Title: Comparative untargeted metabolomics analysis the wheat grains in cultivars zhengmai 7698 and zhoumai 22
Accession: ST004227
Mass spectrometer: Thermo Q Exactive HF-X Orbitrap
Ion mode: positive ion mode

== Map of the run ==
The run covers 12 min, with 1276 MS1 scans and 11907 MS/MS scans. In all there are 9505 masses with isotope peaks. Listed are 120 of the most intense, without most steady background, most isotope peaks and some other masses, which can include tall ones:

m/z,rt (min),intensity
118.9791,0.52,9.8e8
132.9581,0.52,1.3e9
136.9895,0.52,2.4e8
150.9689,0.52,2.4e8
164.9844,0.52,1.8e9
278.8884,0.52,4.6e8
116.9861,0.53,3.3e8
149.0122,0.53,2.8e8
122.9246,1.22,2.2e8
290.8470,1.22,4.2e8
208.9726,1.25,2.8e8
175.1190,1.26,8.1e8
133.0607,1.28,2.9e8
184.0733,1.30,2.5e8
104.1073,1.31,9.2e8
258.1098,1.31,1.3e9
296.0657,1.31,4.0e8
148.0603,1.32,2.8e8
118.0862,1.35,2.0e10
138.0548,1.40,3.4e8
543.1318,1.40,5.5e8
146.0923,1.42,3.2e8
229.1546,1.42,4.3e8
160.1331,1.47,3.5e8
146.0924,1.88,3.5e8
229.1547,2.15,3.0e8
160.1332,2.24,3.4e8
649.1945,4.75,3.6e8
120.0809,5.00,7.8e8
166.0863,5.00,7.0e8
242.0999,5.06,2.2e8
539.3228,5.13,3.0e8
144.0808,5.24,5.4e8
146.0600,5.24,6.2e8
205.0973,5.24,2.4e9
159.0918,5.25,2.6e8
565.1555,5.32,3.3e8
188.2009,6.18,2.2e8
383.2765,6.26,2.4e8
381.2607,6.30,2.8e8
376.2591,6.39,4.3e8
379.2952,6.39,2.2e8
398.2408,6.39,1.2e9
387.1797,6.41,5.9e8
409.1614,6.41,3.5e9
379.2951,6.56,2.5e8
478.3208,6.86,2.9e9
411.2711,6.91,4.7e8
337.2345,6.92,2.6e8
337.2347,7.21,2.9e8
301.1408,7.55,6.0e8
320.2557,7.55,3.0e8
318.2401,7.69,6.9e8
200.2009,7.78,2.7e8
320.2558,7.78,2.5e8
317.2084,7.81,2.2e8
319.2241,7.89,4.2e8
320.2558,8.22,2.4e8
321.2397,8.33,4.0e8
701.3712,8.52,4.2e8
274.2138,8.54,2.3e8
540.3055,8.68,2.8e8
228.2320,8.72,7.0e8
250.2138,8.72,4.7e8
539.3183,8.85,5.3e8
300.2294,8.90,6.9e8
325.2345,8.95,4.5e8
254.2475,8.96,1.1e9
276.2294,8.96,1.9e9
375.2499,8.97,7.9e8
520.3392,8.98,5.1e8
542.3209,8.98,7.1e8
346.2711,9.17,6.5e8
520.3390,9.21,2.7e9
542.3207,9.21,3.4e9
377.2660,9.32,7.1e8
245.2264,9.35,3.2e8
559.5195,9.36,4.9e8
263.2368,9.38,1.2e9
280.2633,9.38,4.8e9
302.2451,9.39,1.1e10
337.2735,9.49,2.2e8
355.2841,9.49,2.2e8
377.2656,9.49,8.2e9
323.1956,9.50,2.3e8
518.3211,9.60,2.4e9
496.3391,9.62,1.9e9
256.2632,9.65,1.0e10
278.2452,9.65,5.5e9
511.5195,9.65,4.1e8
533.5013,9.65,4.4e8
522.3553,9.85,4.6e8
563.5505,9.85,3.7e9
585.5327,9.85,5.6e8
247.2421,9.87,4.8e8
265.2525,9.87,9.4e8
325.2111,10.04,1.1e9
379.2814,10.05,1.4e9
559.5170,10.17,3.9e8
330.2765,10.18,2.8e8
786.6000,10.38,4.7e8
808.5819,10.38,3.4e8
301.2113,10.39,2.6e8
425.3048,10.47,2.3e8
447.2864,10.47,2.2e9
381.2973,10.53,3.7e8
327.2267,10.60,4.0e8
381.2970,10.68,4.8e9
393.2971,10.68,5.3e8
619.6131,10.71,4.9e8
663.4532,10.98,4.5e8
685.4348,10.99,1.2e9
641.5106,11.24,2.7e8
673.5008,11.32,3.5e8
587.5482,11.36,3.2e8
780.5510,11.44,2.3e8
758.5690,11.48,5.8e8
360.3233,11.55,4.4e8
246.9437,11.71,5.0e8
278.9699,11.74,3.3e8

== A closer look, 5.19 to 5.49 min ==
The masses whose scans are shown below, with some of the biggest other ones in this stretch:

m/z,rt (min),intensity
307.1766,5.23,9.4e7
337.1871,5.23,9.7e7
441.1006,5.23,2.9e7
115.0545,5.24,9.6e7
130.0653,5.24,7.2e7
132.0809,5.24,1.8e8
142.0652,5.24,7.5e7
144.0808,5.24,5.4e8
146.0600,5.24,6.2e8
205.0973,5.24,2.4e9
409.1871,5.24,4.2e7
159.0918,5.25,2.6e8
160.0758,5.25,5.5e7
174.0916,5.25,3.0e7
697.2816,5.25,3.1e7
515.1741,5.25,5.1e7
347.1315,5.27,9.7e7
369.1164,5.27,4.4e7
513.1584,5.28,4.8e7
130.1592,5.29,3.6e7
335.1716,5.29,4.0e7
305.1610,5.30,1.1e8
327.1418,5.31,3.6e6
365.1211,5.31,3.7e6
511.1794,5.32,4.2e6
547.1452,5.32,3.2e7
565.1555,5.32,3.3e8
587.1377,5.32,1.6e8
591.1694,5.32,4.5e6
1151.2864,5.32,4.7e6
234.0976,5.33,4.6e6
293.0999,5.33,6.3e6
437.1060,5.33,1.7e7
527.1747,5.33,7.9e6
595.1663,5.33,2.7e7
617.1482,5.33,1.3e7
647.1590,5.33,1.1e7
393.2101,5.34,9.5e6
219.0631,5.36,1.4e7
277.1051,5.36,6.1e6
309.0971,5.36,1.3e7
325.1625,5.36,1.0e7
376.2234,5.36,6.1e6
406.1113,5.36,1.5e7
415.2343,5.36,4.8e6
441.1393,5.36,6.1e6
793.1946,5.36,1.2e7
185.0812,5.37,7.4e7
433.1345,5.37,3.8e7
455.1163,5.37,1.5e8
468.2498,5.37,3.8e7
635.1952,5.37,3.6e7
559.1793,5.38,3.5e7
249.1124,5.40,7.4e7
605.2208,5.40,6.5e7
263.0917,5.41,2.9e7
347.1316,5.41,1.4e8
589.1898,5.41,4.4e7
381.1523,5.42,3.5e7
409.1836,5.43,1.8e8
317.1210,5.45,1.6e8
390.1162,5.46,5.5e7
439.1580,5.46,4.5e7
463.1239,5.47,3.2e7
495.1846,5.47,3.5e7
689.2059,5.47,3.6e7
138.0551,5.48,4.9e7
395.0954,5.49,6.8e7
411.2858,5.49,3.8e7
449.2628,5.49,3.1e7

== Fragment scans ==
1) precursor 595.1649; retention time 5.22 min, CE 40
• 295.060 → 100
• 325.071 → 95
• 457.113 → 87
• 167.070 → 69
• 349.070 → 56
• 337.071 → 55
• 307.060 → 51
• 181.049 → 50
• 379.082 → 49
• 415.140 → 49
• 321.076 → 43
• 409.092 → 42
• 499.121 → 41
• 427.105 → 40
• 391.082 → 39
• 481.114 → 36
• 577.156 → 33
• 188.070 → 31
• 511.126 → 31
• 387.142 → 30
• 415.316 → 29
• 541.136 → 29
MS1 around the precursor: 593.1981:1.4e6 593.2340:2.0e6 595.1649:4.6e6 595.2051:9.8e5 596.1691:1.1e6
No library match. Formula: undetermined. Precursor loses H2O to 577.156, 3 H2O to 541.136.

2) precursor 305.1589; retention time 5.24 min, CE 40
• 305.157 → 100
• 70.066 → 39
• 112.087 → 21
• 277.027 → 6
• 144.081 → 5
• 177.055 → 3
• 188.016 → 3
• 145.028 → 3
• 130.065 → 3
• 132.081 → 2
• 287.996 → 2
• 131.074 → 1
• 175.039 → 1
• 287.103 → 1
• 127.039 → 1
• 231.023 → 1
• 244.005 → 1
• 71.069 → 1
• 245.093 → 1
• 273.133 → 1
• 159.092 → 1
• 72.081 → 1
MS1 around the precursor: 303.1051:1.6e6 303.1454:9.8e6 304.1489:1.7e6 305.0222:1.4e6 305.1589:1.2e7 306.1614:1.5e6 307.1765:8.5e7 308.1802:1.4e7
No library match. Formula: undetermined. Small ions: 132.081 C9H10N+, 112.087 C5H10N3+, 70.066 C4H8N+. Commonly read as 70.066 (proline immonium), though other structures fit.

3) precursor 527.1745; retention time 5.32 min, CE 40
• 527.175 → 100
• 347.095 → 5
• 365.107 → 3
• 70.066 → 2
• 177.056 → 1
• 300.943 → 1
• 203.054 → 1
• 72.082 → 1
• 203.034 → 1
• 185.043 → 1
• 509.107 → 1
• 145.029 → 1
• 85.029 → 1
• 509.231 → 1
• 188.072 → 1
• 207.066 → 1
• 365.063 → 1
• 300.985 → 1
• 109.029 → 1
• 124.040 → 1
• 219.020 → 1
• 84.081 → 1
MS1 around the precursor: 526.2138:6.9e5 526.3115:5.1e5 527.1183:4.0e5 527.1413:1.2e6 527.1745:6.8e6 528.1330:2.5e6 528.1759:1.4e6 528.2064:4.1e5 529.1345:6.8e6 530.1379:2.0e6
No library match. Formula: undetermined. Small ions: 124.040 C6H6NO2+, 109.029 C6H5O2+, 85.029 C4H5O2+, 84.081 C5H10N+, 72.082 C4H10N+, 70.066 C4H8N+. Commonly read as 70.066 (proline immonium), though other structures fit.

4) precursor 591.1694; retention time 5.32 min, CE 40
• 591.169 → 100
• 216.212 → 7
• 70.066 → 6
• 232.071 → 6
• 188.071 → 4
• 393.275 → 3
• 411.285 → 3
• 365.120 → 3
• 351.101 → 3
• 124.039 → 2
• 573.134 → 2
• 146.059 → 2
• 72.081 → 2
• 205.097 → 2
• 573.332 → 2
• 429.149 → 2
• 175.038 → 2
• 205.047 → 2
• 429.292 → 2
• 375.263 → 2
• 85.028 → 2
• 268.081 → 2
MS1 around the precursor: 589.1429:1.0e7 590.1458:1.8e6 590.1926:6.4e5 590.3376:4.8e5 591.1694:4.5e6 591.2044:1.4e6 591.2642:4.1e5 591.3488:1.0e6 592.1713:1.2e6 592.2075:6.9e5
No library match. Formula: undetermined. Small ions: 85.028 C4H5O2+, 72.081 C4H10N+, 70.066 C4H8N+. Commonly read as 70.066 (proline immonium), though other structures fit.

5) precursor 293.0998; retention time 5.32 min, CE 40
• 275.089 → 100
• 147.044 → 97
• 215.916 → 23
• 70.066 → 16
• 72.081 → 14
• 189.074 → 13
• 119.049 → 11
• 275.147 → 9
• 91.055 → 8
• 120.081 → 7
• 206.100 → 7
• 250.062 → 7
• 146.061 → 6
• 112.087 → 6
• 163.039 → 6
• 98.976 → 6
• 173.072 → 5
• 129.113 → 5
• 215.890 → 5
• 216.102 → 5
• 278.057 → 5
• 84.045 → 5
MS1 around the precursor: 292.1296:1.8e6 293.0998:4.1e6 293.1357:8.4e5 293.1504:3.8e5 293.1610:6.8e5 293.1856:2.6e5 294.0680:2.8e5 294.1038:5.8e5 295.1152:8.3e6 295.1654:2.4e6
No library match. Formula candidates: C11H13N6O4+ 0.76. If right, neutral C11H12N6O4, [M+H]+. Assuming C11H13N6O4+: fragments: 275.089 C11H11N6O3+, 120.081 C8H10N+, 112.087 C5H10N3+, 91.055 C7H7+, 84.045 C4H6NO+, 70.066 C4H8N+. Precursor loses H2O to 275.089.

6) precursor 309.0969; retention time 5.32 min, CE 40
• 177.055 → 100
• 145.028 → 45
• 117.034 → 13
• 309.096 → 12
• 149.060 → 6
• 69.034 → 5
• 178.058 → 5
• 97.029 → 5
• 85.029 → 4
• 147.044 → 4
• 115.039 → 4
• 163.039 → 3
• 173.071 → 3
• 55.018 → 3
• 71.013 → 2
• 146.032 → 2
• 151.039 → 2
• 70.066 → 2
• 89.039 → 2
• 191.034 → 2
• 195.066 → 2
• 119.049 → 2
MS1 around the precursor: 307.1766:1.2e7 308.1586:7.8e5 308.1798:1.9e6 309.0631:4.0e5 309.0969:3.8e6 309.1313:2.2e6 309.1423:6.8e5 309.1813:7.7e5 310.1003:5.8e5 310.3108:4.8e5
Likely formula C15H16O7 ([M+H]+, ion C15H17O7+). Confidence 0.86. Likely class: Cinnamic acids and derivatives. The spectrum may be mixed.
Peaks:
  m/z 69.034 C4H5O+
  m/z 97.029 C5H5O2+
  m/z 117.034 C8H5O+
  m/z 145.028 C9H5O2+
  m/z 149.060 C9H9O2+
  m/z 177.055 C10H9O3+
  m/z 309.096 C15H17O7+ precursor

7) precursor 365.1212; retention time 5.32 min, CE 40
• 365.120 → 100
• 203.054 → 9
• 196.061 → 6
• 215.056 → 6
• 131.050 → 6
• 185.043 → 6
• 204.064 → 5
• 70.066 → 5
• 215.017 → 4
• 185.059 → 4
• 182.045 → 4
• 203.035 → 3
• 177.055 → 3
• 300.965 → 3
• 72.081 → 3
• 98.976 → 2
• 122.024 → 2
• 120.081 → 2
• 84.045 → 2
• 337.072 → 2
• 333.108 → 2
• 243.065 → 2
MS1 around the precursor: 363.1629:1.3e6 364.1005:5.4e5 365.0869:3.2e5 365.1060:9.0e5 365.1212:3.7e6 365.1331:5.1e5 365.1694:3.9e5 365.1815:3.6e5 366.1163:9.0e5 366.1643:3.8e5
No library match. Formula: undetermined. Precursor loses C6H12O6 to 185.059. Small ions: 120.081 C8H10N+, 84.045 C4H6NO+, 72.081 C4H10N+, 70.066 C4H8N+. Commonly read as 120.081 (phenylalanine immonium), 84.045 (glutamate or glutamine fragment), 70.066 (proline immonium), though other structures fit.

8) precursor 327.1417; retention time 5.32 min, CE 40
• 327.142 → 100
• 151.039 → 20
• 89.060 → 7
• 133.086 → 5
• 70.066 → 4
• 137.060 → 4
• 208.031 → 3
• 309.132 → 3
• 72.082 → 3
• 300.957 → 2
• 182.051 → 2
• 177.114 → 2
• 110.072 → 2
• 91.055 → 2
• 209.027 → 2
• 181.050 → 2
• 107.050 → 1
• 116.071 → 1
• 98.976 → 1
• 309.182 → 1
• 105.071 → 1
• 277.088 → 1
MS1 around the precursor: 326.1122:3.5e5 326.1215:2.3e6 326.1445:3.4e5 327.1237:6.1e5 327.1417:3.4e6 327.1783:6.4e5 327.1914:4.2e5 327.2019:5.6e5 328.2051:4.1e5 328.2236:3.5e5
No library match. Formula: undetermined. Precursor loses H2O to 309.132. Small ions: 116.071 C5H10NO2+, 110.072 C5H8N3+, 107.050 C7H7O+, 105.071 C8H9+, 91.055 C7H7+, 89.060 C4H9O2+, 72.082 C4H10N+, 70.066 C4H8N+. Commonly read as 89.060 (polyethylene glycol unit), 70.066 (proline immonium), though other structures fit.

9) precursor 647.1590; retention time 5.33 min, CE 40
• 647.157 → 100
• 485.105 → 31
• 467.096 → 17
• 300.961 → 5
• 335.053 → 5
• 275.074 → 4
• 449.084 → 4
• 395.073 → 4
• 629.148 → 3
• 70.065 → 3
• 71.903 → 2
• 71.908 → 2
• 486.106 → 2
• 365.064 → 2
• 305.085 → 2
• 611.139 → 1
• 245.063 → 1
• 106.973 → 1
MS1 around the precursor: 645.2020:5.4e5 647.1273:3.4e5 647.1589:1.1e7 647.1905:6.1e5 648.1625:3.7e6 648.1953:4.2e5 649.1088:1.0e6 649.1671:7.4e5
[M+Na]+ of C28H32O16; a weak lead is COc1cc(-c2cc(=O)c3c(O)c(C4OC(CO)C(O)C(O)C4O)c(O)cc3o2)ccc1OC1OC(CO)C(O)C(O)C1O or something close to it. Confidence 0.52. Likely class: Flavonoids.
Peaks:
  m/z 275.074 C9H16NaO8+
  m/z 305.085 C10H18NaO9+
  m/z 335.053 C17H12NaO6+
  m/z 365.064 C18H14NaO7+
  m/z 395.073 C19H16NaO8+
  m/z 449.084 C22H18NaO9+
  m/z 467.096 C22H20NaO10+
  m/z 485.105 C22H22NaO11+
  m/z 629.148 C28H30NaO15+ (loss of H2O)
  m/z 647.157 C28H32NaO16+ precursor

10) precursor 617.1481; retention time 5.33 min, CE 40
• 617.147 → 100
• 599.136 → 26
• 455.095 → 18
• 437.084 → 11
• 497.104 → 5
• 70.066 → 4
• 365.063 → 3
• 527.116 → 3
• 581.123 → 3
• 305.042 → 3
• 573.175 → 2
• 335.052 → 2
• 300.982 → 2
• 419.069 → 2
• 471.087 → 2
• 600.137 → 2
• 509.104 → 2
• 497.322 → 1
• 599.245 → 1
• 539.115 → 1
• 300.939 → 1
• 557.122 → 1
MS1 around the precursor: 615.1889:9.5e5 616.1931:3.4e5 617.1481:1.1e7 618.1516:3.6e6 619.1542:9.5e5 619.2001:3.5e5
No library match. Formula: undetermined. Precursor loses C6H10O5 to 455.095, C6H12O6 to 437.084. Small ions: 70.066 C4H8N+. Commonly read as 70.066 (proline immonium), though other structures fit.

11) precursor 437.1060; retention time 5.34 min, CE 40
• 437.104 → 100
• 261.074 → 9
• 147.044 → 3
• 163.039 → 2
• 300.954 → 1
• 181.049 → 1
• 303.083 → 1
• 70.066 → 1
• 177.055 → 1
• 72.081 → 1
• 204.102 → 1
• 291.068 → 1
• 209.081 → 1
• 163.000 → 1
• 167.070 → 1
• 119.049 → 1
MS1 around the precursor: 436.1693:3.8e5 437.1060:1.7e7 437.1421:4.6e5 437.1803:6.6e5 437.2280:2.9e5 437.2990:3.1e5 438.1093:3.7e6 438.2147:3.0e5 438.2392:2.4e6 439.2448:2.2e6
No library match. Formula: undetermined. Precursor loses C6H8O6 to 261.074. Small ions: 72.081 C4H10N+, 70.066 C4H8N+.

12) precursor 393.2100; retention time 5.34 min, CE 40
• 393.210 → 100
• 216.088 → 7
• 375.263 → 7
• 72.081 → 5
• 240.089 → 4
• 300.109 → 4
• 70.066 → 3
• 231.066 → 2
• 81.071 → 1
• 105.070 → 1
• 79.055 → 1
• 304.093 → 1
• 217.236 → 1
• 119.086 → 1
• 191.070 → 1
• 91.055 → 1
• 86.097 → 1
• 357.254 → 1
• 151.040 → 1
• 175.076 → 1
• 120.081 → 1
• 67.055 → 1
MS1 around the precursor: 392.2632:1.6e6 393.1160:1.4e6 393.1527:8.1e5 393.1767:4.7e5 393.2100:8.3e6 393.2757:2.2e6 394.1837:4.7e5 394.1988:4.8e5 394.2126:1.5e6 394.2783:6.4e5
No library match. Formula: undetermined. Small ions: 120.081 C8H10N+, 119.086 C9H11+, 105.070 C8H9+, 91.055 C7H7+, 86.097 C5H12N+, 81.071 C6H9+, 79.055 C6H7+, 72.081 C4H10N+, 70.066 C4H8N+, 67.055 C5H7+. Commonly read as 70.066 (proline immonium), though other structures fit.

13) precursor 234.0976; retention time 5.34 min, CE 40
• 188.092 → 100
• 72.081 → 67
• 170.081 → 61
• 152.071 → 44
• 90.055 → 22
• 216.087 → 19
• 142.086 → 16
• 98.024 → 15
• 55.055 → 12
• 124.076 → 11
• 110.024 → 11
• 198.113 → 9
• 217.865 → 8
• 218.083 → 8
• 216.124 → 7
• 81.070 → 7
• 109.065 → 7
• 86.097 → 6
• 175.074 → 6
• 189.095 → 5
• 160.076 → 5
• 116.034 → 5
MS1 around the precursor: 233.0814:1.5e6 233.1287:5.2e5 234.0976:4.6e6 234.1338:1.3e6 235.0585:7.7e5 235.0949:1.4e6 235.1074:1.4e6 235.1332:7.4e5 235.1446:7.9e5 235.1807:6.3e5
Tentatively CC(C)C(NC(=O)C(O)CC(=O)O)C(=O)O (C9H15NO6, [M+H]+). Confidence 0.54.
Peaks:
  m/z 55.055 C4H7+
  m/z 72.081 C4H10N+
  m/z 81.070 C6H9+
  m/z 86.097 C5H12N+
  m/z 90.055 C3H8NO2+
  m/z 98.024 C4H4NO2+
  m/z 109.065 C7H9O+
  m/z 110.024 C5H4NO2+
  m/z 116.034 C4H6NO3+
  m/z 124.076 C7H10NO+
  m/z 142.086 C7H12NO2+ (loss of C2H4O4)
  m/z 152.071 C8H10NO2+
  m/z 170.081 C8H12NO3+ (loss of CH2O2 + H2O)
  m/z 188.092 C8H14NO4+ (loss of CH2O2)
  m/z 216.087 C9H14NO5+ (loss of H2O)
Ranked candidates for C9H15NO6 [M+H]+:
  CC(C)C(NC(=O)C(O)CC(=O)O)C(=O)O 54%
  CC(C)C(NC(=O)CC(O)C(=O)O)C(=O)O 15%
  not listed 31%

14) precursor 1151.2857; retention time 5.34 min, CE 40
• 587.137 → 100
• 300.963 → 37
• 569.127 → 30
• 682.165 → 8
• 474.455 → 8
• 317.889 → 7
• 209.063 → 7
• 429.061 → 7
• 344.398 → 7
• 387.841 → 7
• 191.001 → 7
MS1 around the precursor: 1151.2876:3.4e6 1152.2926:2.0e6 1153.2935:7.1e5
Ion formula C52H56NaO28+; adduct and structure open. Another ion of the same compound would help confirm this. Much of the strong signal is not assigned to this ion.

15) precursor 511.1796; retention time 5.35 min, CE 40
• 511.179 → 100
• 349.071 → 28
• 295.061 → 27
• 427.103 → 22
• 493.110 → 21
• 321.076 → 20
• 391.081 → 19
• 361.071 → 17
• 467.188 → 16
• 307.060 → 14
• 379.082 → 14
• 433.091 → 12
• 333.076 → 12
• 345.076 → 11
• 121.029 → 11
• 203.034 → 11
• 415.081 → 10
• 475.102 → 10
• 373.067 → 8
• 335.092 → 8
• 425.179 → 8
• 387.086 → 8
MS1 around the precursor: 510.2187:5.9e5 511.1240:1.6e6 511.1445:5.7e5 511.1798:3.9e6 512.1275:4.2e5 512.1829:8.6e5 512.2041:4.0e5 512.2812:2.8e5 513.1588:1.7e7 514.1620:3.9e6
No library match. Formula: undetermined. Precursor loses C3H2O3 to 425.179.

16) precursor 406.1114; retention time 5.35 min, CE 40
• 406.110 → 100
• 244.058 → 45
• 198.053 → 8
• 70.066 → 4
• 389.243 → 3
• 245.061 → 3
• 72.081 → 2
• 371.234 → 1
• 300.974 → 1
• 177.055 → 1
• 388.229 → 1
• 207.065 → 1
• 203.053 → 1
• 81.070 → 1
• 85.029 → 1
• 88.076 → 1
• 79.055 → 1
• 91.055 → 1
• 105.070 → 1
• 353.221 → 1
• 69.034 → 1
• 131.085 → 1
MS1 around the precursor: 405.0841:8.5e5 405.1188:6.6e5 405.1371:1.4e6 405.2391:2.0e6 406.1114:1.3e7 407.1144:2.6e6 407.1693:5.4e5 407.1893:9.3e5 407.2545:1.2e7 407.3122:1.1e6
Likely formula C17H21NO9 ([M+Na]+, ion C17H21NNaO9+). A better scan would help confirm this. Confidence 0.81.
Peaks:
  m/z 70.066 C4H8N+
  m/z 198.053 C10H9NNaO2+
  m/z 244.058 C11H11NNaO4+
  m/z 406.110 C17H21NNaO9+ precursor

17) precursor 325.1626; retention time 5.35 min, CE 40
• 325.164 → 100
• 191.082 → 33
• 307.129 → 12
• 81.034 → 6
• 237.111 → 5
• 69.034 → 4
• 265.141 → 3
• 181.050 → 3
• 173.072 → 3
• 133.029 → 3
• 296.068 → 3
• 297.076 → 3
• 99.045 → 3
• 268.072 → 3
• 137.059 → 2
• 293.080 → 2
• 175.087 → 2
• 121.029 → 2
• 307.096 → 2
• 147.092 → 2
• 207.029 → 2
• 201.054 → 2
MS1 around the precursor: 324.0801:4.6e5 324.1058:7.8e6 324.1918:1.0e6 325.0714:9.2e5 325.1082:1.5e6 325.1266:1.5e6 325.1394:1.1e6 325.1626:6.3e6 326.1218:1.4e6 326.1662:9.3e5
Best ion formula, uncertain: C15H26NaO6+.

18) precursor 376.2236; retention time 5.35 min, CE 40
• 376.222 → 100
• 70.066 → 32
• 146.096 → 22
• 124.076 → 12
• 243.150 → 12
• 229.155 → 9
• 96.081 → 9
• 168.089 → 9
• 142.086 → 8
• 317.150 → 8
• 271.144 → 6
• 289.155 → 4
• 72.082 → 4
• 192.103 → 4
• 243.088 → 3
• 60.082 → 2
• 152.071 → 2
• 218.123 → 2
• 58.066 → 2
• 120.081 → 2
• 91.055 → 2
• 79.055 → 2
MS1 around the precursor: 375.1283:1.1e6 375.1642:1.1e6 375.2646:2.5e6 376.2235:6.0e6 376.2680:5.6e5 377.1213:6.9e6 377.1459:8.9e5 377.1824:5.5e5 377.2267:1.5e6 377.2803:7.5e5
Best ion formula, uncertain: C20H30N3O4+. Confidence 0.54.
Peaks:
  m/z 58.066 C3H8N+
  m/z 60.082 C3H10N+
  m/z 70.066 C4H8N+
  m/z 72.082 C4H10N+
  m/z 79.055 C6H7+
  m/z 91.055 C7H7+
  m/z 96.081 C6H10N+
  m/z 120.081 C8H10N+
  m/z 124.076 C7H10NO+
  m/z 142.086 C7H12NO2+
  m/z 146.096 C10H12N+
  m/z 152.071 C8H10NO2+
  m/z 168.089 C8H12N2O2+•
  m/z 192.103 C11H14NO2+
  m/z 229.155 C11H21N2O3+
  m/z 243.150 C15H19N2O+
  m/z 271.144 C16H19N2O2+
  m/z 289.155 C16H21N2O3+ (loss of C4H9NO)
  m/z 317.150 C17H21N2O4+ (loss of C3H9N)
  m/z 376.222 C20H30N3O4+ precursor

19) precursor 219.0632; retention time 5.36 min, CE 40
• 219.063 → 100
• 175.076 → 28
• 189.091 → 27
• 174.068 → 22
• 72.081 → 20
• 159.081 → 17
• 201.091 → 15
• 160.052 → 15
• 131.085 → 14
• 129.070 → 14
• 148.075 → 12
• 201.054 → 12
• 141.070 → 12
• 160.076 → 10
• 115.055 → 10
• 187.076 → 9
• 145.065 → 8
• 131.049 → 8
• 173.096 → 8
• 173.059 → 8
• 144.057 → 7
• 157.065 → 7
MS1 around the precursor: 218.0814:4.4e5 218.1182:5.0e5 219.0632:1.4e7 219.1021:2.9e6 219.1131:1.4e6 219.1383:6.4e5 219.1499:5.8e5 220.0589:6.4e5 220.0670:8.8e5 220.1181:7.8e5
Ion formula C10H12NaO4+; adduct and structure open. Another ion of the same compound would help confirm this.

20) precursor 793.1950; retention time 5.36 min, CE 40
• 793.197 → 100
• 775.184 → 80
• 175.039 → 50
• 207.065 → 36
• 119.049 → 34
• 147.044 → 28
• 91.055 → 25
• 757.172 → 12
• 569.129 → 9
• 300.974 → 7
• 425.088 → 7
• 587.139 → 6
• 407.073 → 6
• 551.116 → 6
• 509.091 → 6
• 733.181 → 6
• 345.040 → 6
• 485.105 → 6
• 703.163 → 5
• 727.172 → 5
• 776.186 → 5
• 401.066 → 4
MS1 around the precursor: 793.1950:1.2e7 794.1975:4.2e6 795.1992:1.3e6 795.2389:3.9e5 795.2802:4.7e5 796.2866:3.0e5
[M+Na]+ of C37H38O18; a weak lead is COc1cc(C=CC(=O)OC2C(c3c(O)c(C4OCC(O)C(O)C4O)c(O)c4c(=O)cc(-c5ccc(O)cc5)oc34)OC(CO)C(O)C2O)cc(OC)c1O or something close to it. Confidence 0.52.
Peaks:
  m/z 91.055 C7H7+
  m/z 119.049 C8H7O+
  m/z 147.044 C9H7O2+
  m/z 175.039 C10H7O3+
  m/z 207.065 C11H11O4+
  m/z 401.066 C23H13O7+
  m/z 425.088 C22H17O9+
  m/z 485.105 C22H22NaO11+
  m/z 509.091 C20H22NaO14+
  m/z 551.116 C26H24NaO12+
  m/z 703.163 C34H32NaO15+ (loss of C3H6O3)
  m/z 733.181 C37H33O16+
  m/z 775.184 C37H36NaO17+ (loss of H2O)
  m/z 793.197 C37H38NaO18+ precursor

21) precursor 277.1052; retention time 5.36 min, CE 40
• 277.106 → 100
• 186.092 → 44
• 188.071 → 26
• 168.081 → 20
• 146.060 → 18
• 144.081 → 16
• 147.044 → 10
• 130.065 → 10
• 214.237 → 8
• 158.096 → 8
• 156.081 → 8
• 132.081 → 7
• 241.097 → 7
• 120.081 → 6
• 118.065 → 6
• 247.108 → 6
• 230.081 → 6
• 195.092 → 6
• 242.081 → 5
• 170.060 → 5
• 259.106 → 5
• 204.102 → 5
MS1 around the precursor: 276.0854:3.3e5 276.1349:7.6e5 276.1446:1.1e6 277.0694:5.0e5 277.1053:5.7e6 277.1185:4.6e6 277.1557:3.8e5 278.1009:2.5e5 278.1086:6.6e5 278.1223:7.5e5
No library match. Formula: undetermined. Small ions: 158.096 C11H12N+, 156.081 C11H10N+, 144.081 C10H10N+, 132.081 C9H10N+, 130.065 C9H8N+, 120.081 C8H10N+, 118.065 C8H8N+. Commonly read as 130.065 (indole methylene), though other structures fit. The spectrum may be mixed.

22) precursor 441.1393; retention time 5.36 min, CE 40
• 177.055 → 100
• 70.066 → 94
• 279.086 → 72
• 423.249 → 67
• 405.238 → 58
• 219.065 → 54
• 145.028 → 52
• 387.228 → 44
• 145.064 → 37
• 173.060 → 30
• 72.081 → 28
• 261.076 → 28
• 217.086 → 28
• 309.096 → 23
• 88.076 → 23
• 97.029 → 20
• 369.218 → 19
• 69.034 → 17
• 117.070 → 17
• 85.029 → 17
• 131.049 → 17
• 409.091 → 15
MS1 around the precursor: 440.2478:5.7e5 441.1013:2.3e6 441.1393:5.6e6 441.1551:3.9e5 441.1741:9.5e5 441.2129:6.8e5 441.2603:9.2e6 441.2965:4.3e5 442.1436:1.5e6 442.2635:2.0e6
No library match. Formula: undetermined. Precursor loses C6H10O5 to 279.086. Small ions: 117.070 C9H9+, 97.029 C5H5O2+, 88.076 C4H10NO+, 85.029 C4H5O2+, 72.081 C4H10N+, 70.066 C4H8N+, 69.034 C4H5O+. Commonly read as 70.066 (proline immonium), though other structures fit. The spectrum may be mixed.

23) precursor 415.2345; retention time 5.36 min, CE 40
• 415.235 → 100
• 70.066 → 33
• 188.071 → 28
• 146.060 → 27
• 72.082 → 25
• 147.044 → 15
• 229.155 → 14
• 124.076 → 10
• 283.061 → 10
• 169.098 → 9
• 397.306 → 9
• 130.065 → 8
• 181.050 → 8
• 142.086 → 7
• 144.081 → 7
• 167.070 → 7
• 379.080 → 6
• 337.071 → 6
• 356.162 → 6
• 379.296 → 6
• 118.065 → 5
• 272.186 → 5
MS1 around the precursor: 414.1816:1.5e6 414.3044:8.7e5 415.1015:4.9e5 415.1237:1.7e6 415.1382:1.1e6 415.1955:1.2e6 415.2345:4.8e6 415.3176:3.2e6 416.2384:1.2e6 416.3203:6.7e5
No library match. Formula candidates: C22H31N4O4+ 0.17. Small ions: 169.098 C8H13N2O2+, 144.081 C10H10N+, 142.086 C7H12NO2+, 130.065 C9H8N+, 124.076 C7H10NO+, 118.065 C8H8N+, 72.082 C4H10N+, 70.066 C4H8N+. Commonly read as 130.065 (indole methylene), 70.066 (proline immonium), though other structures fit. The spectrum may be mixed.

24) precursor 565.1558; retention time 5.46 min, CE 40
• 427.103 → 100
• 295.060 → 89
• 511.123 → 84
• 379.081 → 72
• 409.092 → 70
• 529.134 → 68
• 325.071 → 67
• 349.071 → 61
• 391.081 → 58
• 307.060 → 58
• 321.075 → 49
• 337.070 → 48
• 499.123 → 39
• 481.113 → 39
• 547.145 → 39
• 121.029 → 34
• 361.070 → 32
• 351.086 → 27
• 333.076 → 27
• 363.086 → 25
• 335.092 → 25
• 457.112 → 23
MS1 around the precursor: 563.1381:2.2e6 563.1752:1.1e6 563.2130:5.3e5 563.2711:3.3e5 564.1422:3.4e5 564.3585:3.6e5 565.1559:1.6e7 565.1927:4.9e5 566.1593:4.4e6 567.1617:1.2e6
Neutral formula C26H28O14 ([M+H]+); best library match Isoschaftoside, SMILES OC1C(c2c(O)c(C3OCC(O)C(O)C3O)c(O)c3c(=O)cc(-c4ccc(O)cc4)oc23)OC(CO)C(O)C1O. Could also be Schaftoside (O=c1cc(-c2ccc(O)cc2)oc2c(C3OCC(O)C(O)C3O)c(O)c(C3OC(CO)C(O)C(O)C3O)c(O)c12).
Peaks:
  m/z 121.029 C7H5O2+
  m/z 295.060 C17H11O5+
  m/z 307.060 C18H11O5+
  m/z 321.075 C19H13O5+
  m/z 325.071 C18H13O6+
  m/z 335.092 C20H15O5+
  m/z 337.070 C19H13O6+
  m/z 351.086 C20H15O6+
  m/z 427.103 C22H19O9+
  m/z 481.113 C25H21O10+
  m/z 499.123 C25H23O11+
  m/z 511.123 C26H23O11+ (loss of 3 H2O)
  m/z 529.134 C26H25O12+ (loss of 2 H2O)
  m/z 547.145 C26H27O13+ (loss of H2O)

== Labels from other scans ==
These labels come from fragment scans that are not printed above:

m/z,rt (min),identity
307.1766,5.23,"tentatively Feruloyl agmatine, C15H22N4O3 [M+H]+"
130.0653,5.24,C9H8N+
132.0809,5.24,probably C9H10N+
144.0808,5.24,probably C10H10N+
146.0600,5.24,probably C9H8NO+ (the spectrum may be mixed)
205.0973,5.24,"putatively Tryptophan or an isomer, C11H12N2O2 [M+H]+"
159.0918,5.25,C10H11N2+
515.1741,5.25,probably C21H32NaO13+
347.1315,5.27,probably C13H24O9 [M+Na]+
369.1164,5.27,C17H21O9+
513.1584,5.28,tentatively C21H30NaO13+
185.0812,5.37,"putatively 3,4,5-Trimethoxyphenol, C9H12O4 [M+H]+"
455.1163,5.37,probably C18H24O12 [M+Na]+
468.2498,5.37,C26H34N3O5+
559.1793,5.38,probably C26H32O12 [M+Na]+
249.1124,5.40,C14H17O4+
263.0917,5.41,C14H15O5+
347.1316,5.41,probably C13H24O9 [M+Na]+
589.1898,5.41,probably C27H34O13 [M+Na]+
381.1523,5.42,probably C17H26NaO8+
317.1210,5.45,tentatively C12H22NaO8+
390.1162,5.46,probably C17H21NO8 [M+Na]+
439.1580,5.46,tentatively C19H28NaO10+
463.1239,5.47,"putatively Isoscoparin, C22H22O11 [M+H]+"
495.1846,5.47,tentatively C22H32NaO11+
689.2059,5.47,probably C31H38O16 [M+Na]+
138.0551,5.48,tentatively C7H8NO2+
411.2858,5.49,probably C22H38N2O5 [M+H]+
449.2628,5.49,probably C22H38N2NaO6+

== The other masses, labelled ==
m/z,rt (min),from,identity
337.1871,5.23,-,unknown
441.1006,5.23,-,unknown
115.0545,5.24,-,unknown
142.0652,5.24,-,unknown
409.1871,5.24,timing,probably [2M+H]+ of the molecule that gives 205.0973 (putatively Tryptophan or an isomer)
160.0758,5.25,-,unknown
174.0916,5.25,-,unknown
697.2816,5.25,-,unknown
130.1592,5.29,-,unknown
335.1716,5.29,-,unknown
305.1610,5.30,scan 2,unknown
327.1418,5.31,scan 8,unknown
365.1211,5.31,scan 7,unknown
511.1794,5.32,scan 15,unknown
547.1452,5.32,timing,probably an in-source fragment of the molecule that gives 565.1555 (putatively Isoschaftoside or an isomer)
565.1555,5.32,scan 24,"putatively Isoschaftoside or an isomer, C26H28O14 [M+H]+"
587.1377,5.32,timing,probably [M+Na]+ of the molecule that gives 565.1555 (putatively Isoschaftoside or an isomer)
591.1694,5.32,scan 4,unknown
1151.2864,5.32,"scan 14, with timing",probably [2M+Na]+ of the molecule that gives 565.1555 (putatively Isoschaftoside or an isomer)
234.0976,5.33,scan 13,"tentatively CC(C)C(NC(=O)C(O)CC(=O)O)C(=O)O, C9H15NO6 [M+H]+"
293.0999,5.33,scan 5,unknown
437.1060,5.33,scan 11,unknown
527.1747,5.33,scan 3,unknown
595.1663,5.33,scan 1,unknown
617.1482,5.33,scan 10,unknown
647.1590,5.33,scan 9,"tentatively COc1cc(-c2cc(=O)c3c(O)c(C4OC(CO)C(O)C(O)C4O)c(O)cc3o2)ccc1OC1OC(CO)C(O)C(O)C1O or an isomer, C28H32O16 [M+Na]+"
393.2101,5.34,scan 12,unknown
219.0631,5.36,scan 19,probably C10H12NaO4+
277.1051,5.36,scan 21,unknown
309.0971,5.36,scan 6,probably C15H16O7 [M+H]+ (the spectrum may be mixed)
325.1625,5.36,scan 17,tentatively C15H26NaO6+
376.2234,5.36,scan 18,tentatively C20H30N3O4+
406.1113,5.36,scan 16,probably C17H21NO9 [M+Na]+
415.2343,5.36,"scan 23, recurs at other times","unknown (perhaps background, or a peak's tail)"
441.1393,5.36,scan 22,unknown
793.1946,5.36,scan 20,"tentatively COc1cc(C=CC(=O)OC2C(c3c(O)c(C4OCC(O)C(O)C4O)c(O)c4c(=O)cc(-c5ccc(O)cc5)oc34)OC(CO)C(O)C2O)cc(OC)c1O or an isomer, C37H38O18 [M+Na]+"
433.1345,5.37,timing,probably [M+H]+ of the molecule that gives 455.1163 (C18H24O12)
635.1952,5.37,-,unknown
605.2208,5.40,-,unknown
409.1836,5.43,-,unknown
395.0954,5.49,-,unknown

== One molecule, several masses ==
- At 5.24 min, 2 masses probably come from one molecule, putatively Tryptophan or an isomer (C11H12N2O2): 205.0973 [M+H]+ and 409.1871 [2M+H]+.
- At 5.32 min, 4 masses probably come from one molecule, putatively Isoschaftoside or an isomer (C26H28O14): 565.1555 [M+H]+, 587.1377 [M+Na]+, 1151.2864 [2M+Na]+ and 547.1452 fragment.
- At 5.37 min, 2 masses probably come from one molecule, C18H24O12: 455.1163 [M+Na]+ and 433.1345 [M+H]+.